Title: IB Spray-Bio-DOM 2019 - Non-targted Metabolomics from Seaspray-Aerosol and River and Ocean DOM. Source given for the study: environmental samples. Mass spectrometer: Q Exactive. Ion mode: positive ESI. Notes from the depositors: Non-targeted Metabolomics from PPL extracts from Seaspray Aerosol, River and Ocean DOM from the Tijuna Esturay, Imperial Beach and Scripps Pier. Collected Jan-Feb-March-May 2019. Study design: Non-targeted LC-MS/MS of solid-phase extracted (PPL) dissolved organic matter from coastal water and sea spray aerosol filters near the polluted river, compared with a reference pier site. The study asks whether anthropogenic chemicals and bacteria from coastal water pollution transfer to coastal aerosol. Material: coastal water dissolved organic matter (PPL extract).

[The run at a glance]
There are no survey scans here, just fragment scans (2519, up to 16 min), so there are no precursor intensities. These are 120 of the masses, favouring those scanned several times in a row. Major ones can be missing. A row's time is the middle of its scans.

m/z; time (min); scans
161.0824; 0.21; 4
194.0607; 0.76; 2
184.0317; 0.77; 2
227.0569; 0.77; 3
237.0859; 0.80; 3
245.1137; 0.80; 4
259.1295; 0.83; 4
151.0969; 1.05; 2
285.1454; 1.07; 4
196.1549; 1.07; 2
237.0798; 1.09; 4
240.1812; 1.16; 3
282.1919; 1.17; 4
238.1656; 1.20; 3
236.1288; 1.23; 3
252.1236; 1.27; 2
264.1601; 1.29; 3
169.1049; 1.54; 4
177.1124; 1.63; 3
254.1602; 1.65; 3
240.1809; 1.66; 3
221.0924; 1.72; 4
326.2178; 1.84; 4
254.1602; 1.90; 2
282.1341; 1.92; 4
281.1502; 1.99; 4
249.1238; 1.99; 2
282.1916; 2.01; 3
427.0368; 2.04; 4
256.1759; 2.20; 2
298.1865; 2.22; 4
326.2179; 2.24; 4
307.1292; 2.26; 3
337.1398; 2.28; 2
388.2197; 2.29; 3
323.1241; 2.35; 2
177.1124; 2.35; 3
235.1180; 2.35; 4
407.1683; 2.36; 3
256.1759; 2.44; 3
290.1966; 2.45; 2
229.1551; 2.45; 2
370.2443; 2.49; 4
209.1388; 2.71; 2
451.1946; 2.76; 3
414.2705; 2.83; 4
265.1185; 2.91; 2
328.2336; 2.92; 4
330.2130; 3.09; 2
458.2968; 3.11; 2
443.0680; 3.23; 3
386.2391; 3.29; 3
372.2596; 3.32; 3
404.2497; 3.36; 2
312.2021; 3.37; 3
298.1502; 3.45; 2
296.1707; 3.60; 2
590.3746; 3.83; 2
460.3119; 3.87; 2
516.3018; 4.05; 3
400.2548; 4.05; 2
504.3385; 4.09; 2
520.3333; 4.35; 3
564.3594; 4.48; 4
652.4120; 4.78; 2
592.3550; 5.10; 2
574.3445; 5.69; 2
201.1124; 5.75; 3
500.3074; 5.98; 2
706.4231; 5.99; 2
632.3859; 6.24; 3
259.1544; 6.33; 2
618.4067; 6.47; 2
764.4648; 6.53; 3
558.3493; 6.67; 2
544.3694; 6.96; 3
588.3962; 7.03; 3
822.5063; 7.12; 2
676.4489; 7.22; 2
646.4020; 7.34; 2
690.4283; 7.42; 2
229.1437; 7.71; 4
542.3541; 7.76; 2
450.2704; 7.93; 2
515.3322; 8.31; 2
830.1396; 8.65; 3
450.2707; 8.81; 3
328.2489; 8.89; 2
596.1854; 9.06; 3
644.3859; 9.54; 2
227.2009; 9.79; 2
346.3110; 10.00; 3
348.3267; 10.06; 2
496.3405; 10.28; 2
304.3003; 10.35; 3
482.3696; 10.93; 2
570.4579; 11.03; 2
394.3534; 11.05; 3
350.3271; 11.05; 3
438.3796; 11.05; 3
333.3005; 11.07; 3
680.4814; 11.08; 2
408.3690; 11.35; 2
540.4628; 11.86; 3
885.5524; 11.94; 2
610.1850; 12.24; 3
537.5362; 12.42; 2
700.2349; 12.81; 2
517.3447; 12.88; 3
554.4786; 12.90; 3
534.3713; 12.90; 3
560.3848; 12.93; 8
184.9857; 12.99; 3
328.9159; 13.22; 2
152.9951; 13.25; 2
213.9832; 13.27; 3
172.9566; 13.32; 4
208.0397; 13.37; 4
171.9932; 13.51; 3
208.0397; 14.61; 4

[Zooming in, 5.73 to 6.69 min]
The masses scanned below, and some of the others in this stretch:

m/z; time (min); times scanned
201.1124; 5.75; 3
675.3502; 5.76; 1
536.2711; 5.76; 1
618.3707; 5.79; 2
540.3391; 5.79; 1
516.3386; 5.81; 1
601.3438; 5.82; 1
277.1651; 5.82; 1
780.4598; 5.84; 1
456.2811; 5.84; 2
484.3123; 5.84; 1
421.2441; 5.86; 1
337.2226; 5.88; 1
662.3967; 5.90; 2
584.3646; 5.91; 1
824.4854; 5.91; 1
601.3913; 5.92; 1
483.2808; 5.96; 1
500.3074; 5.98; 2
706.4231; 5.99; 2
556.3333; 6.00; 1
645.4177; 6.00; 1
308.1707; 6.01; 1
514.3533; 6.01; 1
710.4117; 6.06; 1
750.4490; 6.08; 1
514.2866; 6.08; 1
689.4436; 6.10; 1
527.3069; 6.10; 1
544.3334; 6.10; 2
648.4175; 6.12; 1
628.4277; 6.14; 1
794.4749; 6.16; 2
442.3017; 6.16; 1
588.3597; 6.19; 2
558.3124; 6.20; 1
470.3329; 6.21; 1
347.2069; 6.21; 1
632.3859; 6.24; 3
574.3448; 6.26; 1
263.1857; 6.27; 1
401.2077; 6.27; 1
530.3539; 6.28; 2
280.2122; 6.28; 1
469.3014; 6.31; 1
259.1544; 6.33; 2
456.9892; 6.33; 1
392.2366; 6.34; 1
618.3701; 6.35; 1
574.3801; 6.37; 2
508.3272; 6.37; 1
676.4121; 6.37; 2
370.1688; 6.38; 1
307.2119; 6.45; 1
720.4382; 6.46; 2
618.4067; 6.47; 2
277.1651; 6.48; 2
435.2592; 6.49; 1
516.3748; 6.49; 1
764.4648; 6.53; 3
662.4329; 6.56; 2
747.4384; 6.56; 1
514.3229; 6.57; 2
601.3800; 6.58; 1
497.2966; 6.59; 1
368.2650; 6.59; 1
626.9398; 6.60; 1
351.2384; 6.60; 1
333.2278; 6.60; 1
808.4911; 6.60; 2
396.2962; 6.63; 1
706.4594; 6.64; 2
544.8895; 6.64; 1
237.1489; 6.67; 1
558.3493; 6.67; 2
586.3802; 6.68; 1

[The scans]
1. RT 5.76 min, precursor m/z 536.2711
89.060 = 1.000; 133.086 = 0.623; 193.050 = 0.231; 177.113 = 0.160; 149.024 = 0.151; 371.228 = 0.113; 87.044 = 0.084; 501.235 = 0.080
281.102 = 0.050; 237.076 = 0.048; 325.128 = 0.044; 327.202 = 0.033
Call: Ion C24H42NO12+, likely [M+NH4]+ of C24H38O12; structure open. Estimated probability 0.99.
Annotated peaks: 87.044 C4H7O2+ | 89.060 C4H9O2+ | 149.024 C8H5O3+ | 193.050 C10H9O4+ | 237.076 C12H13O5+ | 281.102 C14H17O6+ | 371.228 C16H35O9+ | 501.235 C24H37O11+
Chance of each structure for C24H38O12 [M+NH4]+: O=C(O)c1ccccc1C(=O)OCCOCCOCCOCCOCCOCCOCCOCCO (in silico), p=0.16 | O=C(OCCOCCOCCOCCO)c1ccccc1C(=O)OCCOCCOCCOCCO, p=0.03 | other, p=0.81

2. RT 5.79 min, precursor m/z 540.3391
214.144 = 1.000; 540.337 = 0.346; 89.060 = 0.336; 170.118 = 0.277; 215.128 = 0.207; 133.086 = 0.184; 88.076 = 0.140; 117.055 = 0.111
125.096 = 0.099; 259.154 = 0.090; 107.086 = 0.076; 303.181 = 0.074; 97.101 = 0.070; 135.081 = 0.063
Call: Ion C25H50NO11+, likely [M+H]+ of C25H49NO11; structure open. Estimated probability 0.99.
Annotated peaks: 88.076 C4H10NO+ | 89.060 C4H9O2+ | 97.101 C7H13+ | 107.086 C8H11+ | 117.055 C5H9O3+ | 125.096 C8H13O+ | 135.081 C9H11O+ | 170.118 C9H16NO2+ | 214.144 C11H20NO3+ | 215.128 C11H19O4+ | 259.154 C13H23O5+ | 303.181 C15H27O6+ | 540.337 C25H50NO11+ (precursor)
Chance of each structure for C25H49NO11 [M+H]+: NC(=O)CCCCCCCC(=O)OCCOCCOCCOCCOCCOCCOCCOCCO (in silico), p=0.14 | other, p=0.86

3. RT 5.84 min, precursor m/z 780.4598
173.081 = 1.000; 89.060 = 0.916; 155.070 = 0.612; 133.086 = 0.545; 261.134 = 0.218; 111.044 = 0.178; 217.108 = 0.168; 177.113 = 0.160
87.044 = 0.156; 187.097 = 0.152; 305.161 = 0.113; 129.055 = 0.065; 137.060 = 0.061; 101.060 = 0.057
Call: Ion C34H70NO18+, likely [M+NH4]+ of C34H66O18; structure open. Estimated probability 0.91.
Annotated peaks: 87.044 C4H7O2+ | 89.060 C4H9O2+ | 101.060 C5H9O2+ | 111.044 C6H7O2+ | 129.055 C6H9O3+ | 137.060 C8H9O2+ | 155.070 C8H11O3+ | 173.081 C8H13O4+ | 187.097 C9H15O4+ | 217.108 C10H17O5+ | 261.134 C12H21O6+ | 305.161 C14H25O7+

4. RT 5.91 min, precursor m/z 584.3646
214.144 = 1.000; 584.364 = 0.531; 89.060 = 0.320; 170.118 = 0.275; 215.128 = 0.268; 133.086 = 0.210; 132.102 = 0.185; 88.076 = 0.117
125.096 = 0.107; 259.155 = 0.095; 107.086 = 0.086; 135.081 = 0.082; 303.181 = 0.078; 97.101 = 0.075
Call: Ion C27H54NO12+, likely [M+H]+ of C27H53NO12; structure open. Estimated probability 0.97.
Annotated peaks: 88.076 C4H10NO+ | 89.060 C4H9O2+ | 97.101 C7H13+ | 107.086 C8H11+ | 125.096 C8H13O+ | 132.102 C6H14NO2+ | 135.081 C9H11O+ | 170.118 C9H16NO2+ | 214.144 C11H20NO3+ | 215.128 C11H19O4+ | 259.155 C13H23O5+ | 303.181 C15H27O6+ | 584.364 C27H54NO12+ (precursor)

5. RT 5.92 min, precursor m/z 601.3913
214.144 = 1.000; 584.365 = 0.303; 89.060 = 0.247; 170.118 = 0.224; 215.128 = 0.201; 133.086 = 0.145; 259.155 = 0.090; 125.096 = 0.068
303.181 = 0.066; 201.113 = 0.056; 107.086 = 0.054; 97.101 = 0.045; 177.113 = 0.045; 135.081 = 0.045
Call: Appears at about the same time as scan 4, and together they fit one molecule, C27H53NO12, as [M+H]+ there and [M+NH4]+ here. That would make the ion C27H57N2O12+.
Annotated peaks: 89.060 C4H9O2+ | 97.101 C7H13+ | 107.086 C8H11+ | 125.096 C8H13O+ | 135.081 C9H11O+ | 170.118 C9H16NO2+ | 201.113 C10H17O4+ | 214.144 C11H20NO3+ | 215.128 C11H19O4+ | 259.155 C13H23O5+ | 303.181 C15H27O6+ | 584.365 C27H54NO12+

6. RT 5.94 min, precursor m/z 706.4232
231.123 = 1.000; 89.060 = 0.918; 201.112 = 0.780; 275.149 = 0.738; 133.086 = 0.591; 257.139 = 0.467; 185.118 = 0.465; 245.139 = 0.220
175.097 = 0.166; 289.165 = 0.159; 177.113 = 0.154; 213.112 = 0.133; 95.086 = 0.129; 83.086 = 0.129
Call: Ion C31H64NO16+, likely [M+NH4]+ of C31H60O16; structure open. Estimated probability 0.85.
Annotated peaks: 83.086 C6H11+ | 89.060 C4H9O2+ | 95.086 C7H11+ | 175.097 C8H15O4+ | 185.118 C10H17O3+ | 201.112 C10H17O4+ | 213.112 C11H17O4+ | 231.123 C11H19O5+ | 245.139 C12H21O5+ | 257.139 C13H21O5+ | 275.149 C13H23O6+ | 289.165 C14H25O6+

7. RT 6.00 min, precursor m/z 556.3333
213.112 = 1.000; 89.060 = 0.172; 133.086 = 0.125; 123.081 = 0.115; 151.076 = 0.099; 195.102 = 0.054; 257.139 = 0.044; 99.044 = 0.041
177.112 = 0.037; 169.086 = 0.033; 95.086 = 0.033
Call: Ion C25H50NO12+, likely [M+NH4]+ of C25H46O12; structure open. Estimated probability 0.97.
Annotated peaks: 89.060 C4H9O2+ | 99.044 C5H7O2+ | 123.081 C8H11O+ | 151.076 C9H11O2+ | 195.102 C11H15O3+ | 213.112 C11H17O4+ | 257.139 C13H21O5+

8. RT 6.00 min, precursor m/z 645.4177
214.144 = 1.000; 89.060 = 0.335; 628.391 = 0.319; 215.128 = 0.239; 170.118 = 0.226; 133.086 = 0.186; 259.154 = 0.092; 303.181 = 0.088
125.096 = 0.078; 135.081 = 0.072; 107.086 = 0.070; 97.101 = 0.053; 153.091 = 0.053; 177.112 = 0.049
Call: The ion is C29H61N2O13+. Another ion of the same compound would help confirm this. Estimated probability 0.96.
Annotated peaks: 89.060 C4H9O2+ | 97.101 C7H13+ | 107.086 C8H11+ | 125.096 C8H13O+ | 135.081 C9H11O+ | 153.091 C9H13O2+ | 170.118 C9H16NO2+ | 214.144 C11H20NO3+ | 215.128 C11H19O4+ | 259.154 C13H23O5+ | 303.181 C15H27O6+ | 628.391 C29H58NO13+

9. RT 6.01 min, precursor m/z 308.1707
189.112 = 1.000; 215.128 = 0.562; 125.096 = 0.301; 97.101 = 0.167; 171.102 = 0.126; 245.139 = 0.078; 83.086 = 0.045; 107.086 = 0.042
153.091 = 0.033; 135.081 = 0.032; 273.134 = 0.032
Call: Ion C13H26NO7+, likely [M+NH4]+ of C13H22O7; structure open. Estimated probability 1.00.
Annotated peaks: 83.086 C6H11+ | 97.101 C7H13+ | 107.086 C8H11+ | 125.096 C8H13O+ | 171.102 C9H15O3+ | 189.112 C9H17O4+ | 215.128 C11H19O4+ | 245.139 C12H21O5+
Chance of each structure for C13H22O7 [M+NH4]+: O=C(O)CCCCCCCC(=O)OCCOCC(=O)O (in silico), p=0.11 | other, p=0.89

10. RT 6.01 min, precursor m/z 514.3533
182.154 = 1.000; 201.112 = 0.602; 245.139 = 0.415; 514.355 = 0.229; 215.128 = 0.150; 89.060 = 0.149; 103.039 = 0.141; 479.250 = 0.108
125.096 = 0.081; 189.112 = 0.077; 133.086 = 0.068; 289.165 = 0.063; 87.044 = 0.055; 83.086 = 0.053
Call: Tentative formulas, best first: C31H48NO5+ 0.87. Assuming C31H48NO5+: fragments: 245.139 C12H21O5+, 215.128 C11H19O4+, 201.112 C10H17O4+, 189.112 C9H17O4+, 182.154 C11H20NO+, 125.096 C8H13O+, 103.039 C4H7O3+, 87.044 C4H7O2+, 83.086 C6H11+.

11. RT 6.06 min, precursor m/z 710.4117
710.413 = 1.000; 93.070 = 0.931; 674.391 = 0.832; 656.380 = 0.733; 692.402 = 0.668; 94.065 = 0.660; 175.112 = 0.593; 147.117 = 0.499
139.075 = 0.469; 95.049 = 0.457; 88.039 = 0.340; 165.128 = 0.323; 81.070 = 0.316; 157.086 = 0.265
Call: The ion is C37H60NO12+. Estimated probability 0.97.
Annotated peaks: 81.070 C6H9+ | 88.039 C3H6NO2+ | 93.070 C7H9+ | 94.065 C6H8N+ | 95.049 C6H7O+ | 139.075 C8H11O2+ | 147.117 C11H15+ | 157.086 C8H13O3+ | 165.128 C11H17O+ | 175.112 C12H15O+ | 656.380 C37H54NO9+ | 674.391 C37H56NO10+ | 692.402 C37H58NO11+ | 710.413 C37H60NO12+ (precursor)

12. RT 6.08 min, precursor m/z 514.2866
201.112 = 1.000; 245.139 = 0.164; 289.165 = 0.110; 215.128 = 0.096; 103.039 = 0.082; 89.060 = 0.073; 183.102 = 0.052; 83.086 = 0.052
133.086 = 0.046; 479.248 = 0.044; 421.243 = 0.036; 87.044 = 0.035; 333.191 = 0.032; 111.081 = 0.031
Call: Ion C22H44NO12+, likely [M+NH4]+ of C22H40O12; structure open. Estimated probability 0.95.
Annotated peaks: 83.086 C6H11+ | 89.060 C4H9O2+ | 103.039 C4H7O3+ | 183.102 C10H15O3+ | 201.112 C10H17O4+ | 215.128 C11H19O4+ | 245.139 C12H21O5+ | 289.165 C14H25O6+ | 479.248 C22H39O11+

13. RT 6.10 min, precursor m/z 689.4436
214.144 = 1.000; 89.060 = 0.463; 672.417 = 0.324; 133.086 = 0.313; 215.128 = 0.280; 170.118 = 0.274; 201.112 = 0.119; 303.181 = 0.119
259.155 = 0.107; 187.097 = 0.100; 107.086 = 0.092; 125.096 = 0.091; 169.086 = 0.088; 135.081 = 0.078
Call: The ion is C31H65N2O14+. Another ion of the same compound would help confirm this. Estimated probability 0.92.
Annotated peaks: 89.060 C4H9O2+ | 107.086 C8H11+ | 125.096 C8H13O+ | 135.081 C9H11O+ | 169.086 C9H13O3+ | 170.118 C9H16NO2+ | 187.097 C9H15O4+ | 201.112 C10H17O4+ | 214.144 C11H20NO3+ | 215.128 C11H19O4+ | 259.155 C13H23O5+ | 303.181 C15H27O6+ | 672.417 C31H62NO14+

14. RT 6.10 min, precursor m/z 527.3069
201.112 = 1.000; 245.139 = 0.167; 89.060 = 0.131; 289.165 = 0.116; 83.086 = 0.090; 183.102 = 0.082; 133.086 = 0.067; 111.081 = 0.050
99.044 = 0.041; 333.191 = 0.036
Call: Likely O=C(CCCCCCC(=O)OCCOCCOCCOCCO)OCCOCCOCCOCCO (C24H46O12, [M+H]+). Estimated probability 0.74.
Annotated peaks: 83.086 C6H11+ | 89.060 C4H9O2+ | 99.044 C5H7O2+ | 111.081 C7H11O+ | 183.102 C10H15O3+ | 201.112 C10H17O4+ | 245.139 C12H21O5+ | 289.165 C14H25O6+
Chance of each structure for C24H46O12 [M+H]+: O=C(CCCCCCC(=O)OCCOCCOCCOCCO)OCCOCCOCCOCCO, p=0.74 | other, p=0.26

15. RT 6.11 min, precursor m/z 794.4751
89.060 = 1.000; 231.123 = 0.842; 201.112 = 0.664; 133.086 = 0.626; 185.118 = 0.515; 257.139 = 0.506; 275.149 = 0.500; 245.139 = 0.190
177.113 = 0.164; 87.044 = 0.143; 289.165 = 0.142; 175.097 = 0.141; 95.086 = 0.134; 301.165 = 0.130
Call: Ion C35H72NO18+, likely [M+NH4]+ of C35H68O18; structure open. This scan alone may not settle the call. Estimated probability 0.76.
Annotated peaks: 87.044 C4H7O2+ | 89.060 C4H9O2+ | 95.086 C7H11+ | 175.097 C8H15O4+ | 185.118 C10H17O3+ | 201.112 C10H17O4+ | 231.123 C11H19O5+ | 245.139 C12H21O5+ | 257.139 C13H21O5+ | 275.149 C13H23O6+ | 289.165 C14H25O6+ | 301.165 C15H25O6+

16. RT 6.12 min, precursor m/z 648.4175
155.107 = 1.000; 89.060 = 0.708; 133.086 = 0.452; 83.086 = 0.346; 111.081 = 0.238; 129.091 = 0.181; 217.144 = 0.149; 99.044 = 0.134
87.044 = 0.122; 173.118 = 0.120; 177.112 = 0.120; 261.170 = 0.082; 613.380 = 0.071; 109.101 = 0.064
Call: Ion C29H62NO14+, likely [M+NH4]+ of C29H58O14; structure open. Estimated probability 0.98.
Annotated peaks: 83.086 C6H11+ | 87.044 C4H7O2+ | 89.060 C4H9O2+ | 99.044 C5H7O2+ | 109.101 C8H13+ | 111.081 C7H11O+ | 129.091 C7H13O2+ | 155.107 C9H15O2+ | 173.118 C9H17O3+ | 217.144 C11H21O4+ | 261.170 C13H25O5+ | 613.380 C29H57O13+

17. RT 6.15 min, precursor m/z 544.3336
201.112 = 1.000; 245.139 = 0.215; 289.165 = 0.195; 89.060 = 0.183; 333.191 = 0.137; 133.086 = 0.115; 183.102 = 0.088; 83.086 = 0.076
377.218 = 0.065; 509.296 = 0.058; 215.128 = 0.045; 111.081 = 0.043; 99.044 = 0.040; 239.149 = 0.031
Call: Elutes with scan 14, and the two masses fit one molecule, C24H46O12, as [M+H]+ there and [M+NH4]+ here. Tentatively O=C(CCCCCCC(=O)OCCOCCOCCOCCO)OCCOCCOCCOCCO (C24H46O12, [M+NH4]+). Estimated probability 0.62.
Annotated peaks: 83.086 C6H11+ | 89.060 C4H9O2+ | 99.044 C5H7O2+ | 111.081 C7H11O+ | 183.102 C10H15O3+ | 201.112 C10H17O4+ | 215.128 C11H19O4+ | 245.139 C12H21O5+ | 289.165 C14H25O6+ | 509.296 C24H45O11+
Chance of each structure for C24H46O12 [M+NH4]+: O=C(CCCCCCC(=O)OCCOCCOCCOCCO)OCCOCCOCCOCCO, p=0.62 | other, p=0.38

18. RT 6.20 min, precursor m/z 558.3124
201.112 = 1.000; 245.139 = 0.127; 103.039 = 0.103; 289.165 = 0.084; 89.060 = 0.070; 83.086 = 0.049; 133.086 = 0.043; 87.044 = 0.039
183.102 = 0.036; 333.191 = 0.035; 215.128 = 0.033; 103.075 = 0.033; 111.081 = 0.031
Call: Ion C24H48NO13+, likely [M+NH4]+ of C24H44O13; structure open. Estimated probability 0.92.
Annotated peaks: 83.086 C6H11+ | 89.060 C4H9O2+ | 103.039 C4H7O3+ | 201.112 C10H17O4+ | 245.139 C12H21O5+ | 289.165 C14H25O6+
Chance of each structure for C24H44O13 [M+NH4]+: O=C(O)CCCCCCC(=O)OCCOCCOCCOCCOCCOCCOCCOCC(=O)O (in silico), p=0.14 | other, p=0.86

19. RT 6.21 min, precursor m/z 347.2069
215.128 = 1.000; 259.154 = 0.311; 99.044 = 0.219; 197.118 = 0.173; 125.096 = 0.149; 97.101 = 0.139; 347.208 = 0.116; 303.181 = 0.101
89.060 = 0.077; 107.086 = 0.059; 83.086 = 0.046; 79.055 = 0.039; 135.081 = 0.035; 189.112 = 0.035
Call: Ion C17H31O7+, likely [M+H]+ of C17H30O7; structure open. Estimated probability 0.87.
Annotated peaks: 83.086 C6H11+ | 89.060 C4H9O2+ | 97.101 C7H13+ | 99.044 C5H7O2+ | 107.086 C8H11+ | 125.096 C8H13O+ | 197.118 C11H17O3+ | 215.128 C11H19O4+ | 259.154 C13H23O5+ | 303.181 C15H27O6+ | 347.208 C17H31O7+ (precursor)
Chance of each structure: 1,4,7,10,13-pentaoxacyclodocosane-14,22-dione, O=C1CCCCCCCC(=O)OCCOCCOCCOCCO1 as [M+H]+, p=0.48 | bis[2-(2-hydroxyethoxy)ethyl] nonanedioate, O=C(CCCCCCCC(=O)OCCOCCO)OCCOCCO as [M+H-H2O]+, p=0.10 | other, p=0.42

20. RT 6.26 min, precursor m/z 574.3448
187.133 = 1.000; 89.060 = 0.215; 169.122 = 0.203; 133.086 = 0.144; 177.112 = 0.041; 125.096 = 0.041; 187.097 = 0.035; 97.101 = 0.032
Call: Ion C25H52NO13+, likely [M+NH4]+ of C25H48O13; structure open. This scan alone may not settle the call. Estimated probability 0.92.
Annotated peaks: 89.060 C4H9O2+ | 125.096 C8H13O+ | 169.122 C10H17O2+ | 187.133 C10H19O3+

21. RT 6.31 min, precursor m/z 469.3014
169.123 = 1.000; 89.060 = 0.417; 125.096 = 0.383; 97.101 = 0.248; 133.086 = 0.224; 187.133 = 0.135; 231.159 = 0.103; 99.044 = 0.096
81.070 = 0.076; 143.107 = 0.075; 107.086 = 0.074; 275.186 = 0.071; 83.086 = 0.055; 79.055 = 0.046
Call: Ion C22H45O10+, likely [M+H]+ of C22H44O10; structure open. Estimated probability 0.99.
Annotated peaks: 79.055 C6H7+ | 81.070 C6H9+ | 83.086 C6H11+ | 89.060 C4H9O2+ | 97.101 C7H13+ | 99.044 C5H7O2+ | 107.086 C8H11+ | 125.096 C8H13O+ | 143.107 C8H15O2+ | 169.123 C10H17O2+ | 187.133 C10H19O3+ | 231.159 C12H23O4+ | 275.186 C14H27O5+

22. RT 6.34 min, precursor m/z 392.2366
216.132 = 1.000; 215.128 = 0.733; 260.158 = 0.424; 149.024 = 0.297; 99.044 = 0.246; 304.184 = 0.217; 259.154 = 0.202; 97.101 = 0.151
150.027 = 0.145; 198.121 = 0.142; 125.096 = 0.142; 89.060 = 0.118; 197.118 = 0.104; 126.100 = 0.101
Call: Tentative composition C19H35O8+. The selected precursor is its M+1 isotope peak.

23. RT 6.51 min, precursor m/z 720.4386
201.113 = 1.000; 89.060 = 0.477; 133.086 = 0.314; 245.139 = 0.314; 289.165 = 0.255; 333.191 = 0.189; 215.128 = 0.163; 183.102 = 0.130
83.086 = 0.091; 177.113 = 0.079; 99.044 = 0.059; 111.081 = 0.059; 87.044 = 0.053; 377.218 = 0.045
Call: Ion C32H66NO16+, likely [M+NH4]+ of C32H62O16; structure open. Estimated probability 0.89.
Annotated peaks: 83.086 C6H11+ | 87.044 C4H7O2+ | 89.060 C4H9O2+ | 99.044 C5H7O2+ | 111.081 C7H11O+ | 183.102 C10H15O3+ | 201.113 C10H17O4+ | 215.128 C11H19O4+ | 245.139 C12H21O5+ | 289.165 C14H25O6+ | 333.191 C16H29O7+ | 377.218 C18H33O8+
Chance of each structure for C32H62O16 [M+NH4]+: O=C(CCCCCCC(=O)OCCOCCOCCOCCOCCOCCO)OCCOCCOCCOCCOCCOCCO (in silico), p=0.08 | O=C(O)CCCCCCC(=O)OCCOCCOCCOCCOCCOCCOCCOCCOCCOCCOCCOCCO (in silico), p=0.08 | other, p=0.84

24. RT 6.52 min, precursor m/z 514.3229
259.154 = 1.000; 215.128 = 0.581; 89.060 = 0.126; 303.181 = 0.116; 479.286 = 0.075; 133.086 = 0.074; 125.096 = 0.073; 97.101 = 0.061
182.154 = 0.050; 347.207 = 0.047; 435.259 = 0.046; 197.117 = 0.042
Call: Ion C23H48NO11+, likely [M+NH4]+ of C23H44O11; structure open. Estimated probability 0.85.
Annotated peaks: 89.060 C4H9O2+ | 97.101 C7H13+ | 125.096 C8H13O+ | 182.154 C11H20NO+ | 197.117 C11H17O3+ | 215.128 C11H19O4+ | 259.154 C13H23O5+ | 435.259 C21H39O9+ | 479.286 C23H43O10+
Chance of each structure for C23H44O11 [M+NH4]+: O=C(O)CCCCCCCC(=O)OCCOCCOCCOCCOCCOCCOCCO (in silico), p=0.15 | O=C(CCCCCCCC(=O)OCCOCCOCCOCCO)OCCOCCOCCO (in silico), p=0.07 | other, p=0.78

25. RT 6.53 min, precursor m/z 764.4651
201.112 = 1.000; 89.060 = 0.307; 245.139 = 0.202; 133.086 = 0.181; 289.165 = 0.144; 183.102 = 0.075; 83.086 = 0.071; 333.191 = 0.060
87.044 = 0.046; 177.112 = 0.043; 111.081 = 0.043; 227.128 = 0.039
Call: Ion C34H70NO17+, likely [M+NH4]+ of C34H66O17; structure open. Estimated probability 0.83.
Annotated peaks: 83.086 C6H11+ | 87.044 C4H7O2+ | 89.060 C4H9O2+ | 111.081 C7H11O+ | 183.102 C10H15O3+ | 201.112 C10H17O4+ | 245.139 C12H21O5+ | 289.165 C14H25O6+ | 333.191 C16H29O7+
Chance of each structure for C34H66O17 [M+NH4]+: O=C(O)CCCCCCC(=O)OCCOCCOCCOCCOCCOCCOCCOCCOCCOCCOCCOCCOCCO (in silico), p=0.15 | other, p=0.85

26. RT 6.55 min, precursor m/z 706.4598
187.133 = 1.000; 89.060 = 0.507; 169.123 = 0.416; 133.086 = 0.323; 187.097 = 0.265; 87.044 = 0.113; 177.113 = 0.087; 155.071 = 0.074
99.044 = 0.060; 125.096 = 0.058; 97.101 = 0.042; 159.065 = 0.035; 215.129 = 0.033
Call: Ion C32H68NO15+, likely [M+NH4]+ of C32H64O15; structure open. Estimated probability 0.88.
Annotated peaks: 87.044 C4H7O2+ | 89.060 C4H9O2+ | 97.101 C7H13+ | 99.044 C5H7O2+ | 125.096 C8H13O+ | 155.071 C8H11O3+ | 169.123 C10H17O2+ | 187.097 C9H15O4+ | 187.133 C10H19O3+
Chance of each structure for C32H64O15 [M+NH4]+: O=C(CCCCCCCO)OCCOCCOCCOCCOCCOCCOCCOCCOCCOCCOCCOCCO (in silico), p=0.19 | other, p=0.81

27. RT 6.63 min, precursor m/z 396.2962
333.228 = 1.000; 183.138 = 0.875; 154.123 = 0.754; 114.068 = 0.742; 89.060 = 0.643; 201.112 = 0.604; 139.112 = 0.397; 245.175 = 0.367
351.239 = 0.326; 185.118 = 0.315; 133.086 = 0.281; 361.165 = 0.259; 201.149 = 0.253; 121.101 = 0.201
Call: Tentative composition C19H42NO7+. This scan alone may not settle the call. Estimated probability 0.89.
Annotated peaks: 89.060 C4H9O2+ | 121.101 C9H13+ | 139.112 C9H15O+ | 154.123 C9H16NO+ | 183.138 C11H19O2+ | 185.118 C10H17O3+ | 201.112 C10H17O4+ | 201.149 C11H21O3+ | 333.228 C17H33O6+ | 351.239 C17H35O7+

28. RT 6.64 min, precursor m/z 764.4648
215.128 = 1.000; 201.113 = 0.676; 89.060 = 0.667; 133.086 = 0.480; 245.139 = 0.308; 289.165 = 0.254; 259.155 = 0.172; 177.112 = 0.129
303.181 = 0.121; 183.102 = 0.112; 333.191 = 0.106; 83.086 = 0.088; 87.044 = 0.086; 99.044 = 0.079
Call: Ion C34H70NO17+, likely [M+NH4]+ of C34H66O17; structure open. Estimated probability 0.87.
Annotated peaks: 83.086 C6H11+ | 87.044 C4H7O2+ | 89.060 C4H9O2+ | 99.044 C5H7O2+ | 183.102 C10H15O3+ | 201.113 C10H17O4+ | 215.128 C11H19O4+ | 245.139 C12H21O5+ | 259.155 C13H23O5+ | 289.165 C14H25O6+ | 303.181 C15H27O6+ | 333.191 C16H29O7+

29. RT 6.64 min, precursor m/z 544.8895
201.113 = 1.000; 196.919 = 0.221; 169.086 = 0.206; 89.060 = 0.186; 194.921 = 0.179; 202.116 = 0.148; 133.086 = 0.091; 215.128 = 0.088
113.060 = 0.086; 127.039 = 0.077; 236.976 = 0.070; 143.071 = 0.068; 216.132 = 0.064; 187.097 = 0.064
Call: Small ions: 169.086 C9H13O3+, 143.071 C7H11O3+, 127.039 C6H7O3+, 113.060 C6H9O2+, 89.060 C4H9O2+. Possible markers: 89.060 (polyethylene glycol unit).

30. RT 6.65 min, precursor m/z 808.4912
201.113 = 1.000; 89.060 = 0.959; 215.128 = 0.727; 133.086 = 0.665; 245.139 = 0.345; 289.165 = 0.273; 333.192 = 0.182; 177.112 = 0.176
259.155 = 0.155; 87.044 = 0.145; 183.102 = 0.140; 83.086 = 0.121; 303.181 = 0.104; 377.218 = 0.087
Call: Tentative composition C36H74NO18+. Estimated probability 0.75.
Annotated peaks: 83.086 C6H11+ | 87.044 C4H7O2+ | 89.060 C4H9O2+ | 183.102 C10H15O3+ | 201.113 C10H17O4+ | 215.128 C11H19O4+ | 245.139 C12H21O5+ | 259.155 C13H23O5+ | 289.165 C14H25O6+ | 303.181 C15H27O6+ | 333.192 C16H29O7+ | 377.218 C18H33O8+

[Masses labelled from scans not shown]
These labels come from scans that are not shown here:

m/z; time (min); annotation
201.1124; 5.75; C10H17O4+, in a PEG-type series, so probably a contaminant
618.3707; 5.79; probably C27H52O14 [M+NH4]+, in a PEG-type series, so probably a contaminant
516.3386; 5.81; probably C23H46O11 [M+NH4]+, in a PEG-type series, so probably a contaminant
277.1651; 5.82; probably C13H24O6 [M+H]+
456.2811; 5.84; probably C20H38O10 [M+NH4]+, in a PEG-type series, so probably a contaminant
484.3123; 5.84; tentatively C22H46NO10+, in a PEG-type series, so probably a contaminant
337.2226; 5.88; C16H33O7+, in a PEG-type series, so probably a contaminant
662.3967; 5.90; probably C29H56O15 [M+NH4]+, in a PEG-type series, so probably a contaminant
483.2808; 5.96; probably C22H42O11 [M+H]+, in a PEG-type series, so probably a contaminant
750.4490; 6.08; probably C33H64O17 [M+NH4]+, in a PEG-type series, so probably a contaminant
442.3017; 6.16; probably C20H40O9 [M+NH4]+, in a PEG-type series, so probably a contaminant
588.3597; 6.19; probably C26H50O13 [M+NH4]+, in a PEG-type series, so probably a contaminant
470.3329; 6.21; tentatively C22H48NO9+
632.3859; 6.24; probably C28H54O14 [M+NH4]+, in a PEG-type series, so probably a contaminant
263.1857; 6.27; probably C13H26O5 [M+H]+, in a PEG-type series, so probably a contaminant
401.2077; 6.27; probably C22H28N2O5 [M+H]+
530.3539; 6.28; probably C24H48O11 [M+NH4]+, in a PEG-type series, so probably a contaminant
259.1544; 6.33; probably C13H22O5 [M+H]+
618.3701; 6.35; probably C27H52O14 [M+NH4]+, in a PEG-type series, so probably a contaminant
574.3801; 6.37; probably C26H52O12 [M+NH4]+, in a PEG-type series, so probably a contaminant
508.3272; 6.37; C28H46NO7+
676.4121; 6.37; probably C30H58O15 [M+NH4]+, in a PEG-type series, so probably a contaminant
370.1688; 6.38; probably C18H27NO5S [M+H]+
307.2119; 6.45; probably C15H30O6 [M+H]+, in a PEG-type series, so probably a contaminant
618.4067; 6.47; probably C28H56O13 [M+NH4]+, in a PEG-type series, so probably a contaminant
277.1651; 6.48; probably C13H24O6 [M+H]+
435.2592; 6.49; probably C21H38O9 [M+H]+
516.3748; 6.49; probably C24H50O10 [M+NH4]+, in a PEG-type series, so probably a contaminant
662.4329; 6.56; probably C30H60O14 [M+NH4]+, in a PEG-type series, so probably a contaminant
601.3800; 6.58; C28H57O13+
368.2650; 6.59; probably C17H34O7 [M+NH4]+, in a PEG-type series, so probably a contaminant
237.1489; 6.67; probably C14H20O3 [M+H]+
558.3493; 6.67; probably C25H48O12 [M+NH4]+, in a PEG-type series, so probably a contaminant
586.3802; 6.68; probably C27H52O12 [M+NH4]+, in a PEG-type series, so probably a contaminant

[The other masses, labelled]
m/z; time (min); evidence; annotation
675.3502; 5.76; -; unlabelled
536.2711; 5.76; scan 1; probably C24H38O12 [M+NH4]+
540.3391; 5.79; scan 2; probably C25H49NO11 [M+H]+
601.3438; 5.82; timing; probably [M+H]+ of the molecule that gives 618.3707 (C27H52O14), in a PEG-type series, so probably a contaminant
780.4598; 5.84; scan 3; probably C34H66O18 [M+NH4]+, in a PEG-type series, so probably a contaminant
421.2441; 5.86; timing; probably [M+H-H2O]+ of the molecule that gives 456.2811 (C20H38O10), in a PEG-type series, so probably a contaminant
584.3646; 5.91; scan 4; probably C27H53NO12 [M+H]+
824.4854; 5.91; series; probably a PEG-type polymer or detergent, in a series 44.026 Da apart in neutral mass
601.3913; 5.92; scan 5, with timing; probably [M+NH4]+ of the molecule that gives 584.3646 (C27H53NO12)
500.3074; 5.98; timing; probably [M+NH4]+ of the molecule that gives 483.2808 (C22H42O11), in a PEG-type series, so probably a contaminant
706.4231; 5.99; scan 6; probably C31H60O16 [M+NH4]+, in a PEG-type series, so probably a contaminant
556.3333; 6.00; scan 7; probably C25H46O12 [M+NH4]+
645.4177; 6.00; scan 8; probably C29H61N2O13+
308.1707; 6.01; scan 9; probably C13H22O7 [M+NH4]+
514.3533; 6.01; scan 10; unlabelled
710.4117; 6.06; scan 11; C37H60NO12+
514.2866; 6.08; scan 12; probably C22H40O12 [M+NH4]+, in a PEG-type series, so probably a contaminant
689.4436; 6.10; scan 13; probably C31H65N2O14+
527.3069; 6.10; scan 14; likely O=C(CCCCCCC(=O)OCCOCCOCCOCCO)OCCOCCOCCOCCO, C24H46O12 [M+H]+, usually a lab contaminant
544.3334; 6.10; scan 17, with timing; probably [M+NH4]+ of the molecule that gives 527.3069 (likely O=C(CCCCCCC(=O)OCCOCCOCCOCCO)OCCOCCOCCOCCO), usually a lab contaminant
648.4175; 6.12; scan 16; probably C29H58O14 [M+NH4]+, in a PEG-type series, so probably a contaminant
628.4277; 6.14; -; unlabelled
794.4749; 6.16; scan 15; probably C35H68O18 [M+NH4]+, in a PEG-type series, so probably a contaminant
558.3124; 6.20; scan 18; probably C24H44O13 [M+NH4]+, in a PEG-type series, so probably a contaminant
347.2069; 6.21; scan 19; probably C17H30O7 [M+H]+
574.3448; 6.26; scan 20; probably C25H48O13 [M+NH4]+, in a PEG-type series, so probably a contaminant
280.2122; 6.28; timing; probably [M+NH4]+ of the molecule that gives 263.1857 (C13H26O5), in a PEG-type series, so probably a contaminant
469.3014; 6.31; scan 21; probably C22H44O10 [M+H]+, in a PEG-type series, so probably a contaminant
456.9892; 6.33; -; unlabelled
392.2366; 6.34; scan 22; perhaps an isotope peak of C19H35O8+
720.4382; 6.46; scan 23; probably C32H62O16 [M+NH4]+, in a PEG-type series, so probably a contaminant
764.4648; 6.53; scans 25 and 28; probably C34H66O17 [M+NH4]+, in a PEG-type series, so probably a contaminant
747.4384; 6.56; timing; probably [M+H]+ of the molecule that gives 764.4648 (C34H66O17), in a PEG-type series, so probably a contaminant
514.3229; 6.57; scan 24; probably C23H44O11 [M+NH4]+, in a PEG-type series, so probably a contaminant
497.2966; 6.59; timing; probably [M+H]+ of the molecule that gives 514.3229 (C23H44O11), in a PEG-type series, so probably a contaminant
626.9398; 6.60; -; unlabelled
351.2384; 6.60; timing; probably [M+H]+ of the molecule that gives 368.2650 (C17H34O7), in a PEG-type series, so probably a contaminant
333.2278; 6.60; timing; probably [M+H-H2O]+ of the molecule that gives 368.2650 (C17H34O7), in a PEG-type series, so probably a contaminant
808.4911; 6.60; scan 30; tentatively C36H74NO18+, in a PEG-type series, so probably a contaminant
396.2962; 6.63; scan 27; tentatively C19H42NO7+, in a PEG-type series, so probably a contaminant
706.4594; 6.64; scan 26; probably C32H64O15 [M+NH4]+, in a PEG-type series, so probably a contaminant
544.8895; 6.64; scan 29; unlabelled

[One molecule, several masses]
- At 5.79 min, 2 masses probably come from one molecule, C27H52O14, in a PEG-type series, so probably a contaminant: 618.3707 [M+NH4]+ and 601.3438 [M+H]+.
- At 5.84 min, 2 masses probably come from one molecule, C20H38O10, in a PEG-type series, so probably a contaminant: 456.2811 [M+NH4]+ and 421.2441 [M+H-H2O]+.
- At 5.91 min, 2 masses probably come from one molecule, C27H53NO12: 584.3646 [M+H]+ and 601.3913 [M+NH4]+.
- At 5.96 min, 2 masses probably come from one molecule, C22H42O11, in a PEG-type series, so probably a contaminant: 483.2808 [M+H]+ and 500.3074 [M+NH4]+.
- At 6.10 min, 2 masses probably come from one molecule, likely O=C(CCCCCCC(=O)OCCOCCOCCOCCO)OCCOCCOCCOCCO (C24H46O12), usually a lab contaminant: 527.3069 [M+H]+ and 544.3334 [M+NH4]+.
- At 6.27 min, 2 masses probably come from one molecule, C13H26O5, in a PEG-type series, so probably a contaminant: 263.1857 [M+H]+ and 280.2122 [M+NH4]+.
- At 6.53 min, 2 masses probably come from one molecule, C34H66O17, in a PEG-type series, so probably a contaminant: 764.4648 [M+NH4]+ and 747.4384 [M+H]+.
- At 6.57 min, 2 masses probably come from one molecule, C23H44O11, in a PEG-type series, so probably a contaminant: 514.3229 [M+NH4]+ and 497.2966 [M+H]+.
- At 6.59 min, 3 masses probably come from one molecule, C17H34O7, in a PEG-type series, so probably a contaminant: 368.2650 [M+NH4]+, 351.2384 [M+H]+ and 333.2278 [M+H-H2O]+.